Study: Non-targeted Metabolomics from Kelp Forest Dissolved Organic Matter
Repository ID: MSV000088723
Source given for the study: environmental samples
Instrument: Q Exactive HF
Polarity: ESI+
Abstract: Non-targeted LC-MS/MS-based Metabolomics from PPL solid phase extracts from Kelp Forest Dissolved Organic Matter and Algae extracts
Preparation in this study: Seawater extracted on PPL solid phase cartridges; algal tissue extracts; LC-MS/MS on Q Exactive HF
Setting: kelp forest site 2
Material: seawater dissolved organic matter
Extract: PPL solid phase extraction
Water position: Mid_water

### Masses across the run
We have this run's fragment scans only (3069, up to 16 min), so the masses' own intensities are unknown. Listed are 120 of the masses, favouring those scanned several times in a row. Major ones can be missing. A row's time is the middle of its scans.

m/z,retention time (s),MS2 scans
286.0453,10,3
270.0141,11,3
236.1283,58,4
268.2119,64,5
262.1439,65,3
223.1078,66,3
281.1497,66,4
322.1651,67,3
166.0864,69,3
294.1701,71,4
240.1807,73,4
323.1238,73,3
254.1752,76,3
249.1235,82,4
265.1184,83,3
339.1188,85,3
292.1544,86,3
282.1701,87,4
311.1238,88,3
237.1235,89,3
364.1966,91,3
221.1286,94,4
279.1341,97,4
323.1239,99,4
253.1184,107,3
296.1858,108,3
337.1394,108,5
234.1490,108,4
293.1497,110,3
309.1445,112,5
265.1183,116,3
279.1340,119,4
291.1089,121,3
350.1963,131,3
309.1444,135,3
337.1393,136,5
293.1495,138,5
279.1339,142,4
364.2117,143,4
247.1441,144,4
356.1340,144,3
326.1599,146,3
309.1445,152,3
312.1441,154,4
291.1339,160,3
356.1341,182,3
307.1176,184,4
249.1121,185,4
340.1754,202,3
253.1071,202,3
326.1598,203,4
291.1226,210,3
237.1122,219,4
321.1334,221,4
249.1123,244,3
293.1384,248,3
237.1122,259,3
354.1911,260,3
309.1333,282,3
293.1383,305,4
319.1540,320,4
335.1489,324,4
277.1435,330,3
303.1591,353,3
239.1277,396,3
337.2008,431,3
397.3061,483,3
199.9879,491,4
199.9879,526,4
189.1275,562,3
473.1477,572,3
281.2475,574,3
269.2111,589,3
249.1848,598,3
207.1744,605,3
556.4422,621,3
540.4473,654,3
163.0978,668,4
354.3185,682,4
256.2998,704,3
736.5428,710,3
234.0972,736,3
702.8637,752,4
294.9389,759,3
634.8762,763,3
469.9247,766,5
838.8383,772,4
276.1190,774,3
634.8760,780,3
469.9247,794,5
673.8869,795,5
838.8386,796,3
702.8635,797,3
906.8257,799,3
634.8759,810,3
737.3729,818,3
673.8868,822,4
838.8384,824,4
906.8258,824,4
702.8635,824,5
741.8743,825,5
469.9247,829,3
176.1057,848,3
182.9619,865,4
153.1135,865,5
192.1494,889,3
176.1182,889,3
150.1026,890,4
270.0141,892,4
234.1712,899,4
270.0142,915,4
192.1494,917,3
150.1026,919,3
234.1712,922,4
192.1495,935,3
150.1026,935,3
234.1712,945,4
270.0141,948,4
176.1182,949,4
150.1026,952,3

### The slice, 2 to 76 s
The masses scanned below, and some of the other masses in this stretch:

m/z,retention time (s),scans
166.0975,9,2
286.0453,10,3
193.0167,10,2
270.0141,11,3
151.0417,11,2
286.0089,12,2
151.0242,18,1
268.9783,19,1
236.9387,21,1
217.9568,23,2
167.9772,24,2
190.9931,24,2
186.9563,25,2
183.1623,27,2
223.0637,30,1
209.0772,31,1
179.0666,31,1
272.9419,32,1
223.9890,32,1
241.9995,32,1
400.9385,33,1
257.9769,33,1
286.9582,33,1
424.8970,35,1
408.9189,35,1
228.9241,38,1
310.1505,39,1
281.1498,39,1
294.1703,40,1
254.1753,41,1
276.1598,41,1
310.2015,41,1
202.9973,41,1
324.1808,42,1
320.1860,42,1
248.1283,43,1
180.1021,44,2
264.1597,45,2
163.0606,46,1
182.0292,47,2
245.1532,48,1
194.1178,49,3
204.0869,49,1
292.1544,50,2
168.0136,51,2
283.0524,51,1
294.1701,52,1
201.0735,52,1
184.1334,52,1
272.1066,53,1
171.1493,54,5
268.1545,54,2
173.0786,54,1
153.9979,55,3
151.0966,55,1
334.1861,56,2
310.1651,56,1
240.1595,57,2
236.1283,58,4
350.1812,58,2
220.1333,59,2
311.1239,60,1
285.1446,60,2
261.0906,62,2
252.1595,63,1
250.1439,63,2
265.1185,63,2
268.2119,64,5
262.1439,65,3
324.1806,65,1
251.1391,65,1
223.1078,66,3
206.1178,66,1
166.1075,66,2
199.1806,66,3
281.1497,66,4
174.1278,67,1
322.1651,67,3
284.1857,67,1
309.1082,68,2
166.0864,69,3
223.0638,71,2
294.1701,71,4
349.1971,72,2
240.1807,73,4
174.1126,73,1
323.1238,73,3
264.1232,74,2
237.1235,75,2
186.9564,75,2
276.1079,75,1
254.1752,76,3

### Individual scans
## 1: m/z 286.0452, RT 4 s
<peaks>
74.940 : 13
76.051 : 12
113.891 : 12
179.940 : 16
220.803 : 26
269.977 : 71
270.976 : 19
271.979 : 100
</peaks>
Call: Reads as inorganic or metal-containing ion. A better scan would help confirm this.

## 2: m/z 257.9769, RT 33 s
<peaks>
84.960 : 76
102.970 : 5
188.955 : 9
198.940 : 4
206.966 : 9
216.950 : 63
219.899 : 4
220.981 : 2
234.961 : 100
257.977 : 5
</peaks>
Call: Reads as inorganic or metal-containing ion.

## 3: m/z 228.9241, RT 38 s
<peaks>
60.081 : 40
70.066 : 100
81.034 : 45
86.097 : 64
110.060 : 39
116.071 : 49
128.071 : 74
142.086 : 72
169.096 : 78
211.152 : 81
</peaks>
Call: No annotation.

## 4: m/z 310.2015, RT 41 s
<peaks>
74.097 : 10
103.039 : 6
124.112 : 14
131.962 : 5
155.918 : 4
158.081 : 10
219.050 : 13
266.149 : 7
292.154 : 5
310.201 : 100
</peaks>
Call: Tentative composition C17H28NO4+.
Peaks:
- m/z 310.201 C17H28NO4+ precursor
- m/z 158.081 C7H12NO3+
- m/z 124.112 C8H14N+
- m/z 103.039 C4H7O3+
- m/z 74.097 C4H12N+

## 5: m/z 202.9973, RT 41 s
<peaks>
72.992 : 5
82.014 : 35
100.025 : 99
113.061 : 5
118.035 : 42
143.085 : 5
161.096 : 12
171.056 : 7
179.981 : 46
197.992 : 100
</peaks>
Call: Reads as magnesium adduct ion (MgC4H7N2O4S+).

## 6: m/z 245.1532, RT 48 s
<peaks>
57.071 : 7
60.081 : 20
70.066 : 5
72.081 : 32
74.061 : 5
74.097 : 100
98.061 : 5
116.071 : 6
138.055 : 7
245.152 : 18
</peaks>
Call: Small ions: 74.097 C4H12N+, 72.081 C4H10N+.

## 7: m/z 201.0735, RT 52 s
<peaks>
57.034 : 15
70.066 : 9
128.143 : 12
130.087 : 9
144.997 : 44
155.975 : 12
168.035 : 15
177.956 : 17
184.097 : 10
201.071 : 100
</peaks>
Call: Small ions: 70.066 C4H8N+. Often a marker: 70.066 (proline immonium); isomers are possible.

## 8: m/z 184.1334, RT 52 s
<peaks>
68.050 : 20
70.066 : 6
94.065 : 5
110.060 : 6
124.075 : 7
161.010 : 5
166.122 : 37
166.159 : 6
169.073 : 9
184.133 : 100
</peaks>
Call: Ion C10H18NO2+, likely [M+H]+ of C10H17NO2; structure open.
Peaks:
- m/z 184.133 C10H18NO2+ precursor
- m/z 166.122 C10H16NO+
- m/z 124.075 C7H10NO+
- m/z 110.060 C6H8NO+
- m/z 94.065 C6H8N+
- m/z 70.066 C4H8N+
- m/z 68.050 C4H6N+

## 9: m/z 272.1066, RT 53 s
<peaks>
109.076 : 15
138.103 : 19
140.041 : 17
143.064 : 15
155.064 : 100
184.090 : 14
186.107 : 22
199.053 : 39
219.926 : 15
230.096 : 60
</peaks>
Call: Ion C11H18N3O3S+, likely [M+H]+ of C11H17N3O3S; structure open. Likely class: Carboxylic acids and derivatives. A better scan would help confirm this.
Peaks:
- m/z 230.096 C9H16N3O2S+
- m/z 199.053 C8H11N2O2S+
- m/z 186.107 C8H16N3S+
- m/z 184.090 C8H14N3S+
- m/z 155.064 C7H11N2S+
- m/z 143.064 C6H11N2S+
- m/z 140.041 C6H8N2S+•
- m/z 138.103 C7H12N3+
- m/z 109.076 C6H9N2+
Possible structures for C11H17N3O3S [M+H]+ (probability):
- 0.11 CSc1c(CC(NC(C)=O)C(=O)[O-])[n+](C)cn1C (in silico)
- 0.89 other

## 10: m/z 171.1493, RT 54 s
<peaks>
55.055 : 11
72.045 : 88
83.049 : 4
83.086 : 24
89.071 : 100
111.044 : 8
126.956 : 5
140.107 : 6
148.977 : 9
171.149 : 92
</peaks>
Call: Ion C9H19N2O+, likely [M+H]+ of C9H18N2O; structure open.
Peaks:
- m/z 171.149 C9H19N2O+ precursor
- m/z 140.107 C8H14NO+
- m/z 89.071 C3H9N2O+
- m/z 83.086 C6H11+
- m/z 83.049 C5H7O+
- m/z 72.045 C3H6NO+
- m/z 55.055 C4H7+
Possible structures for C9H18N2O [M+H]+ (probability):
- 0.14 3-Cyclohexyl-1,1-dimethylurea, CN(C)C(=O)NC1CCCCC1
- 0.86 other

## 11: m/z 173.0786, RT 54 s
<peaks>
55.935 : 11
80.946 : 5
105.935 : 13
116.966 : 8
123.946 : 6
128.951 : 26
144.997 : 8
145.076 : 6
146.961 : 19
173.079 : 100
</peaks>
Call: Composition C6H14NaO4+; not identified further. This ion alone may not settle the call.

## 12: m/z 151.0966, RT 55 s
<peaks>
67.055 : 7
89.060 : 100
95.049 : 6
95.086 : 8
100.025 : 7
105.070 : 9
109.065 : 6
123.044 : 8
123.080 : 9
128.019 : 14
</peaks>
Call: Likely Triethylene glycol, OCCOCCOCCO (C6H14O4, [M+H]+). Likely class: Organooxygen compounds.
Peaks:
- m/z 89.060 C4H9O2+ from *CCOCCO
- m/z 67.055 C5H7+
Possible structures for C6H14O4 [M+H]+ (probability):
- 0.70 Triethylene glycol, OCCOCCOCCO
- 0.30 other

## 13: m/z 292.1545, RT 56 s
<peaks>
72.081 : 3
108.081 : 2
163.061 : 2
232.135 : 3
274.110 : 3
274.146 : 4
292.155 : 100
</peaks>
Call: Ion C16H22NO4+, likely [M+H]+ of C16H21NO4; structure open.

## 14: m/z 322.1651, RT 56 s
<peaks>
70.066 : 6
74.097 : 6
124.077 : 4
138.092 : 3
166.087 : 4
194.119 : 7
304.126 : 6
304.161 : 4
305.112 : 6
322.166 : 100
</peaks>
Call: Tentative composition C17H24NO5+. A better scan would help confirm this.
Peaks:
- m/z 322.166 C17H24NO5+ precursor
- m/z 194.119 C11H16NO2+
- m/z 166.087 C9H12NO2+
- m/z 138.092 C8H12NO+
- m/z 124.077 C7H10NO+
- m/z 74.097 C4H12N+
- m/z 70.066 C4H8N+

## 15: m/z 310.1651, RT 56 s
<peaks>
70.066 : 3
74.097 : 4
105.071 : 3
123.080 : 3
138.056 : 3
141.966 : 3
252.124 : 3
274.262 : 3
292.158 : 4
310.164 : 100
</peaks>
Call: Tentative composition C16H24NO5+. This ion alone may not settle the call.
Peaks:
- m/z 310.164 C16H24NO5+ precursor
- m/z 252.124 C13H18NO4+
- m/z 138.056 C7H8NO2+
- m/z 123.080 C8H11O+
- m/z 105.071 C8H9+
- m/z 74.097 C4H12N+
- m/z 70.066 C4H8N+

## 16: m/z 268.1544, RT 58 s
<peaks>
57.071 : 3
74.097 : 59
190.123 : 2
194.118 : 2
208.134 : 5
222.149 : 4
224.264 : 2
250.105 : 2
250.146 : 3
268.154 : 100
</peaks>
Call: Composition C14H22NO4+; not identified further.
Peaks:
- m/z 268.154 C14H22NO4+ precursor
- m/z 222.149 C13H20NO2+
- m/z 208.134 C12H18NO2+
- m/z 74.097 C4H12N+
- m/z 57.071 C4H9+

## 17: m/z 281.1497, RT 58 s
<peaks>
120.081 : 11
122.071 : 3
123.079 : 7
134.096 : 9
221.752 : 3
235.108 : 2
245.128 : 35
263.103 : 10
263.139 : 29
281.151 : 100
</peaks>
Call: Composition C14H21N2O4+; not identified further.
Peaks:
- m/z 281.151 C14H21N2O4+ precursor
- m/z 263.139 C14H19N2O3+
- m/z 245.128 C14H17N2O2+
- m/z 235.108 C12H15N2O3+
- m/z 134.096 C9H12N+
- m/z 120.081 C8H10N+

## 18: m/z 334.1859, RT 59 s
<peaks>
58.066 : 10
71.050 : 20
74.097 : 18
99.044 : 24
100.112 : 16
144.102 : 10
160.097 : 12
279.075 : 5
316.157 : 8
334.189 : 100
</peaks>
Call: Tentative composition C15H28NO7+. This ion alone may not settle the call.
Peaks:
- m/z 334.189 C15H28NO7+ precursor
- m/z 160.097 C7H14NO3+
- m/z 144.102 C7H14NO2+
- m/z 100.112 C6H14N+
- m/z 99.044 C5H7O2+
- m/z 74.097 C4H12N+
- m/z 71.050 C4H7O+
- m/z 58.066 C3H8N+

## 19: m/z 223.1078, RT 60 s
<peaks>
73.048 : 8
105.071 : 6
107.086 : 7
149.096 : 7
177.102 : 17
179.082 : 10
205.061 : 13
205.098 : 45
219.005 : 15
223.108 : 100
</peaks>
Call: Composition C11H15N2O3+; not identified further.
Peaks:
- m/z 223.108 C11H15N2O3+ precursor
- m/z 205.098 C11H13N2O2+
- m/z 179.082 C9H11N2O2+
- m/z 177.102 C10H13N2O+
- m/z 149.096 C10H13O+
- m/z 107.086 C8H11+
- m/z 105.071 C8H9+

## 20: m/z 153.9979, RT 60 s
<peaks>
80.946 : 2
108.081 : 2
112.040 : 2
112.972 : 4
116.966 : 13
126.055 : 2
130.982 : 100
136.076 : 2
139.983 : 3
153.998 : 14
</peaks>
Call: Reads as inorganic or metal-containing ion.

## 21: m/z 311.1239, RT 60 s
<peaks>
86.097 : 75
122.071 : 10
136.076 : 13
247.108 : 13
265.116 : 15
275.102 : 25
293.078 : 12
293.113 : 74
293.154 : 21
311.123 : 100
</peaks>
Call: Ion C14H19N2O6+, likely [M+H]+ of C14H18N2O6; structure open.

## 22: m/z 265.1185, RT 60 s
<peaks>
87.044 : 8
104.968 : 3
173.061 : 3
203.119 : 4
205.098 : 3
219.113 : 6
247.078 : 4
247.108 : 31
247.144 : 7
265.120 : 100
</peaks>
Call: Composition C13H17N2O4+; not identified further.
Peaks:
- m/z 265.120 C13H17N2O4+ precursor
- m/z 247.108 C13H15N2O3+
- m/z 219.113 C12H15N2O2+
- m/z 205.098 C11H13N2O2+
- m/z 203.119 C12H15N2O+
- m/z 173.061 C11H9O2+
- m/z 87.044 C4H7O2+

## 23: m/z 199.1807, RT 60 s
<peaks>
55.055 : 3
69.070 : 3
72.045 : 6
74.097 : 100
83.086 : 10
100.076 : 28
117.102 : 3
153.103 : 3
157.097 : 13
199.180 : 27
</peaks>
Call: Ion C11H23N2O+, likely [M+H]+ of C11H22N2O; structure open. Likely class: Organic carbonic acids and derivatives.
Peaks:
- m/z 199.180 C11H23N2O+ precursor
- m/z 100.076 C5H10NO+
- m/z 83.086 C6H11+
- m/z 74.097 C4H12N+
- m/z 72.045 C3H6NO+
Possible structures for C11H22N2O [M+H]+ (probability):
- 0.20 3-cyclohexyl-1,1-diethylurea, CCN(CC)C(=O)NC1CCCCC1
- 0.80 other

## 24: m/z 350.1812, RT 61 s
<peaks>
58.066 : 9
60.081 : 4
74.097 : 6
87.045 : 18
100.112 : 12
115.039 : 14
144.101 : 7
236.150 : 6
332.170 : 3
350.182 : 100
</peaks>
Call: Tentative composition C15H28NO8+.
Peaks:
- m/z 350.182 C15H28NO8+ precursor
- m/z 236.150 C10H22NO5+
- m/z 144.101 C7H14NO2+
- m/z 115.039 C5H7O3+
- m/z 100.112 C6H14N+
- m/z 87.045 C4H7O2+
- m/z 74.097 C4H12N+
- m/z 60.081 C3H10N+
- m/z 58.066 C3H8N+

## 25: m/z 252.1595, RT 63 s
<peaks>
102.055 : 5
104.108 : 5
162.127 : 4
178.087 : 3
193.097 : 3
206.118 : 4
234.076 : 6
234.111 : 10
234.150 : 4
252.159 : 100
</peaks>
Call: Tentative composition C14H22NO3+.
Peaks:
- m/z 252.159 C14H22NO3+ precursor
- m/z 234.150 C14H20NO2+
- m/z 206.118 C12H16NO2+
- m/z 178.087 C10H12NO2+
- m/z 104.108 C5H14NO+
- m/z 102.055 C4H8NO2+

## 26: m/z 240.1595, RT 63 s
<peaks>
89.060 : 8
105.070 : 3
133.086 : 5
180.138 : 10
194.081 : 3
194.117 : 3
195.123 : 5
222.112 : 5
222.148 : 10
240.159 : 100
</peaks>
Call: Ion C13H22NO3+, likely [M+H]+ of C13H21NO3; structure open.

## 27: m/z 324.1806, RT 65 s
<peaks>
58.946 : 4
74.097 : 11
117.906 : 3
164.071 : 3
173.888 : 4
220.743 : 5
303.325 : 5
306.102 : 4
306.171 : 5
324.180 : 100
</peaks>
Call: Tentative composition C17H26NO5+.

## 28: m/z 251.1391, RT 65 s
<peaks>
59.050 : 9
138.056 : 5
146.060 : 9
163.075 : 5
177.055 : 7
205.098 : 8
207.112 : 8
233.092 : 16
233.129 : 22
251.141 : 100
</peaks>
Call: Tentative composition C13H19N2O3+.
Peaks:
- m/z 251.141 C13H19N2O3+ precursor
- m/z 233.129 C13H17N2O2+
- m/z 205.098 C11H13N2O2+
- m/z 177.055 C10H9O3+
- m/z 146.060 C9H8NO+
- m/z 138.056 C7H8NO2+
- m/z 59.050 C3H7O+
Possible structures for C13H18N2O3 [M+H]+ (probability):
- 0.12 cladosin C, CC(C)=C1NC(=O)C(=C(N)C=CCC(C)O)C1=O
- 0.07 Cladosin C (major tautomer), CC(C)=C1NC(=O)C(C(=N)C=CCC(C)O)=C1O
- 0.04 CC1(CO)Cc2ccc(N3CCOCC3)nc2O1
- 0.77 other

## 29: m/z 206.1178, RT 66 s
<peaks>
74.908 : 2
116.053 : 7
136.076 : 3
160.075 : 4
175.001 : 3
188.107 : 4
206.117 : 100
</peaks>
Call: Tentative composition C12H16NO2+.

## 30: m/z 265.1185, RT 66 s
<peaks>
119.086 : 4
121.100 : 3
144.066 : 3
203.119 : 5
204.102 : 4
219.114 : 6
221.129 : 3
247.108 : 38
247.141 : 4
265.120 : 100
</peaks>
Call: Ion C13H17N2O4+, likely [M+H]+ of C13H16N2O4; structure open.
Peaks:
- m/z 265.120 C13H17N2O4+ precursor
- m/z 247.108 C13H15N2O3+
- m/z 221.129 C12H17N2O2+
- m/z 219.114 C12H15N2O2+
- m/z 204.102 C12H14NO2+
- m/z 203.119 C12H15N2O+
- m/z 144.066 C6H10NO3+
- m/z 119.086 C9H11+

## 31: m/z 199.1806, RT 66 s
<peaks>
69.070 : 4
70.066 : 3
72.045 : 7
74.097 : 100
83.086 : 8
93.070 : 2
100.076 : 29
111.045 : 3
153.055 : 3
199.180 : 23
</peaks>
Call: Ion C11H23N2O+, likely [M+H]+ of C11H22N2O; structure open.
Peaks:
- m/z 199.180 C11H23N2O+ precursor
- m/z 100.076 C5H10NO+
- m/z 83.086 C6H11+
- m/z 74.097 C4H12N+
- m/z 72.045 C3H6NO+
Possible structures for C11H22N2O [M+H]+ (probability):
- 0.20 3-cyclohexyl-1,1-diethylurea, CCN(CC)C(=O)NC1CCCCC1
- 0.80 other

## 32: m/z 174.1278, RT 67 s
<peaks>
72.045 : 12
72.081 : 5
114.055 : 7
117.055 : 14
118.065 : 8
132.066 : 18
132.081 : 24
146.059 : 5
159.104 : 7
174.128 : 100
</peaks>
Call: Composition C12H16N+; not identified further.

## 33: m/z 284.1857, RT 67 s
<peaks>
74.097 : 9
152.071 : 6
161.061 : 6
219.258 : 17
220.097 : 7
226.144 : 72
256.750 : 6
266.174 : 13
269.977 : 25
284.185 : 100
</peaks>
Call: Tentative composition C15H26NO4+. This ion alone may not settle the call.
Peaks:
- m/z 284.185 C15H26NO4+ precursor
- m/z 226.144 C12H20NO3+
- m/z 152.071 C8H10NO2+
- m/z 74.097 C4H12N+

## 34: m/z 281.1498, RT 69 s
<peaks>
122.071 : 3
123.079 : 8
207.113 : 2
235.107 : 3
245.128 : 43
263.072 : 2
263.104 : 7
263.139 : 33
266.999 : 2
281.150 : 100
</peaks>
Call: Composition C14H21N2O4+; not identified further.
Peaks:
- m/z 281.150 C14H21N2O4+ precursor
- m/z 263.139 C14H19N2O3+
- m/z 245.128 C14H17N2O2+

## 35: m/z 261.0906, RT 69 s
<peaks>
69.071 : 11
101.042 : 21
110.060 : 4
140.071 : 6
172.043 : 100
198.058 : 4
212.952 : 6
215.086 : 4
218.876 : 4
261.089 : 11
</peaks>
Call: Ion C10H17N2O4S+, likely [M+H]+ of C10H16N2O4S; structure open.
Peaks:
- m/z 261.089 C10H17N2O4S+ precursor
- m/z 215.086 C9H15N2O2S+
- m/z 172.043 C7H10NO2S+
- m/z 140.071 C7H10NO2+
- m/z 110.060 C6H8NO+
- m/z 101.042 C5H9S+
- m/z 69.071 C5H9+

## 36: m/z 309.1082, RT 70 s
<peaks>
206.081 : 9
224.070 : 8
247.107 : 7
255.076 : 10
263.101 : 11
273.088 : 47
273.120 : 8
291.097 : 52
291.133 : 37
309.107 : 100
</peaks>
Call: Losses from the precursor: 2 H2O to 273.088, 3 H2O to 255.076.

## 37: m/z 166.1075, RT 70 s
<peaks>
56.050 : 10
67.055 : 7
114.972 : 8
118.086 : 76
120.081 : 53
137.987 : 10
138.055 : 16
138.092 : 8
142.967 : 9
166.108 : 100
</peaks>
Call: Composition C6H16NO4+; not identified further.

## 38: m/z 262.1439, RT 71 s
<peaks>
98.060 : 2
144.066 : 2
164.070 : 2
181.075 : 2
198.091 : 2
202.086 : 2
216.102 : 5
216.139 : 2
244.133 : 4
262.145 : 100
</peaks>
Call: Composition C15H20NO3+; not identified further.
Peaks:
- m/z 262.145 C15H20NO3+ precursor
- m/z 244.133 C15H18NO2+
- m/z 216.139 C14H18NO+
- m/z 216.102 C13H14NO2+
- m/z 202.086 C12H12NO2+
- m/z 198.091 C13H12NO+
- m/z 144.066 C6H10NO3+
- m/z 98.060 C5H8NO+

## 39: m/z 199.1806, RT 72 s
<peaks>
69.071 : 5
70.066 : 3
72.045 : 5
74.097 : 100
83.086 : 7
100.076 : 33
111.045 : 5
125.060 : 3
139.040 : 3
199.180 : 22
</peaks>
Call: Ion C11H23N2O+, likely [M+H]+ of C11H22N2O; structure open.
Peaks:
- m/z 199.180 C11H23N2O+ precursor
- m/z 100.076 C5H10NO+
- m/z 83.086 C6H11+
- m/z 74.097 C4H12N+
- m/z 72.045 C3H6NO+
- m/z 69.071 C5H9+
Possible structures for C11H22N2O [M+H]+ (probability):
- 0.20 3-cyclohexyl-1,1-diethylurea, CCN(CC)C(=O)NC1CCCCC1
- 0.80 other

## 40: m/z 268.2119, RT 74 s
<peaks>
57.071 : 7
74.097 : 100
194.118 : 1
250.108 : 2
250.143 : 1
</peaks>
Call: Tentative composition C12H30NO5+.
Peaks:
- m/z 57.071 C4H9+

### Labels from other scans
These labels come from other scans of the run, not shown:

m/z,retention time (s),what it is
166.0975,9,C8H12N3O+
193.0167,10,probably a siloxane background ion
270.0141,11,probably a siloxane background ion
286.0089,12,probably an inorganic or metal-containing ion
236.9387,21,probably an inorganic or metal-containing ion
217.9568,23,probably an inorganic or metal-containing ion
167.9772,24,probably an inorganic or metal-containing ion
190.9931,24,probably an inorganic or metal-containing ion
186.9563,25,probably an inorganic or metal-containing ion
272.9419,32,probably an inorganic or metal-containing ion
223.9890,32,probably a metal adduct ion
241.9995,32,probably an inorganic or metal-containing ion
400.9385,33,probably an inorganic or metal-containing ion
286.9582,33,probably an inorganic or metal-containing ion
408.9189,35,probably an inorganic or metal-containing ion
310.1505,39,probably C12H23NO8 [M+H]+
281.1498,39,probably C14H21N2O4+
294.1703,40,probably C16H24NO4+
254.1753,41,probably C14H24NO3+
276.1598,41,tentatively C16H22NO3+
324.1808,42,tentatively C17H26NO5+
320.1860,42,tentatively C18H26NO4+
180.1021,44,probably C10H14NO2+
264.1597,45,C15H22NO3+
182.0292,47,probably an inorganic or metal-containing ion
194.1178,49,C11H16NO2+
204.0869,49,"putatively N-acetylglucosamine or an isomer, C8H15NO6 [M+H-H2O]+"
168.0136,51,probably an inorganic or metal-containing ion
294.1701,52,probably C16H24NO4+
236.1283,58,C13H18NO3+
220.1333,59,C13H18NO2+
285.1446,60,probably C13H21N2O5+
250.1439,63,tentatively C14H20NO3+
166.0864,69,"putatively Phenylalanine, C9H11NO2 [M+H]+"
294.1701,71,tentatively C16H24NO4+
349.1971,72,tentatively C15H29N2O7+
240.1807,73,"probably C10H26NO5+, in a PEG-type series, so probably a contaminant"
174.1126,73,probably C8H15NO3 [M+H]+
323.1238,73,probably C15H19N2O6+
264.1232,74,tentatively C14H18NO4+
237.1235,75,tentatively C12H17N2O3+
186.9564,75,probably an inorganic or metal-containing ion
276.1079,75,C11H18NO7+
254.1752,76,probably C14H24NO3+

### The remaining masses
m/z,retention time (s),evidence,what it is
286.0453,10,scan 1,probably an inorganic or metal-containing ion
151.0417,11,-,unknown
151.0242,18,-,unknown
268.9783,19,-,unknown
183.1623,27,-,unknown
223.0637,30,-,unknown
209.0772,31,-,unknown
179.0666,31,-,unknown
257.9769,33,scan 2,probably an inorganic or metal-containing ion
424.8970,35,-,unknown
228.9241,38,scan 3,unknown
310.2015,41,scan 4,tentatively C17H28NO4+
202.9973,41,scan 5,probably a magnesium adduct ion
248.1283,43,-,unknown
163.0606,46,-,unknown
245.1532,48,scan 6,unknown
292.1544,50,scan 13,probably C16H21NO4 [M+H]+
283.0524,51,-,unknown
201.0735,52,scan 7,unknown
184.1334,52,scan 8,probably C10H17NO2 [M+H]+
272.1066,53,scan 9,probably C11H17N3O3S [M+H]+
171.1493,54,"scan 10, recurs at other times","probably C9H18N2O [M+H]+ (perhaps background, or a peak's tail)"
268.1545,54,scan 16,C14H22NO4+
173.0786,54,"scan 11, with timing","probably [M+Na]+ of the molecule that gives 151.0966 (likely Triethylene glycol), usually a lab contaminant"
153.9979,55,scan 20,probably an inorganic or metal-containing ion
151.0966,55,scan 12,"likely Triethylene glycol, C6H14O4 [M+H]+, usually a lab contaminant"
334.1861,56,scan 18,tentatively C15H28NO7+
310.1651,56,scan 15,tentatively C16H24NO5+
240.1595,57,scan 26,probably C13H21NO3 [M+H]+
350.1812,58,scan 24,tentatively C15H28NO8+
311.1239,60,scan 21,probably C14H18N2O6 [M+H]+
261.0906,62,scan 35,probably C10H16N2O4S [M+H]+
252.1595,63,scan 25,tentatively C14H22NO3+
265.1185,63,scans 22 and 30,probably C13H16N2O4 [M+H]+
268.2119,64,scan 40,tentatively C12H30NO5+
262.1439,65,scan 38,C15H20NO3+
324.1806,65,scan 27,tentatively C17H26NO5+
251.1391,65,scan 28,tentatively C13H19N2O3+
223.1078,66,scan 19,C11H15N2O3+
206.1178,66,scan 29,tentatively C12H16NO2+
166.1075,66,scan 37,probably C6H16NO4+
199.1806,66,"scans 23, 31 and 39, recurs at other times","probably C11H22N2O [M+H]+ (perhaps background, or a peak's tail)"
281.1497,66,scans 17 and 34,C14H21N2O4+
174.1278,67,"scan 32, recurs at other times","probably C12H16N+ (perhaps background, or a peak's tail)"
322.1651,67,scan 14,tentatively C17H24NO5+
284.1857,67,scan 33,tentatively C15H26NO4+
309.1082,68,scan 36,unknown
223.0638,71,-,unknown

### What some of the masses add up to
- At 55 s, 2 masses probably come from one molecule, likely Triethylene glycol (C6H14O4), usually a lab contaminant: 151.0966 [M+H]+ and 173.0786 [M+Na]+.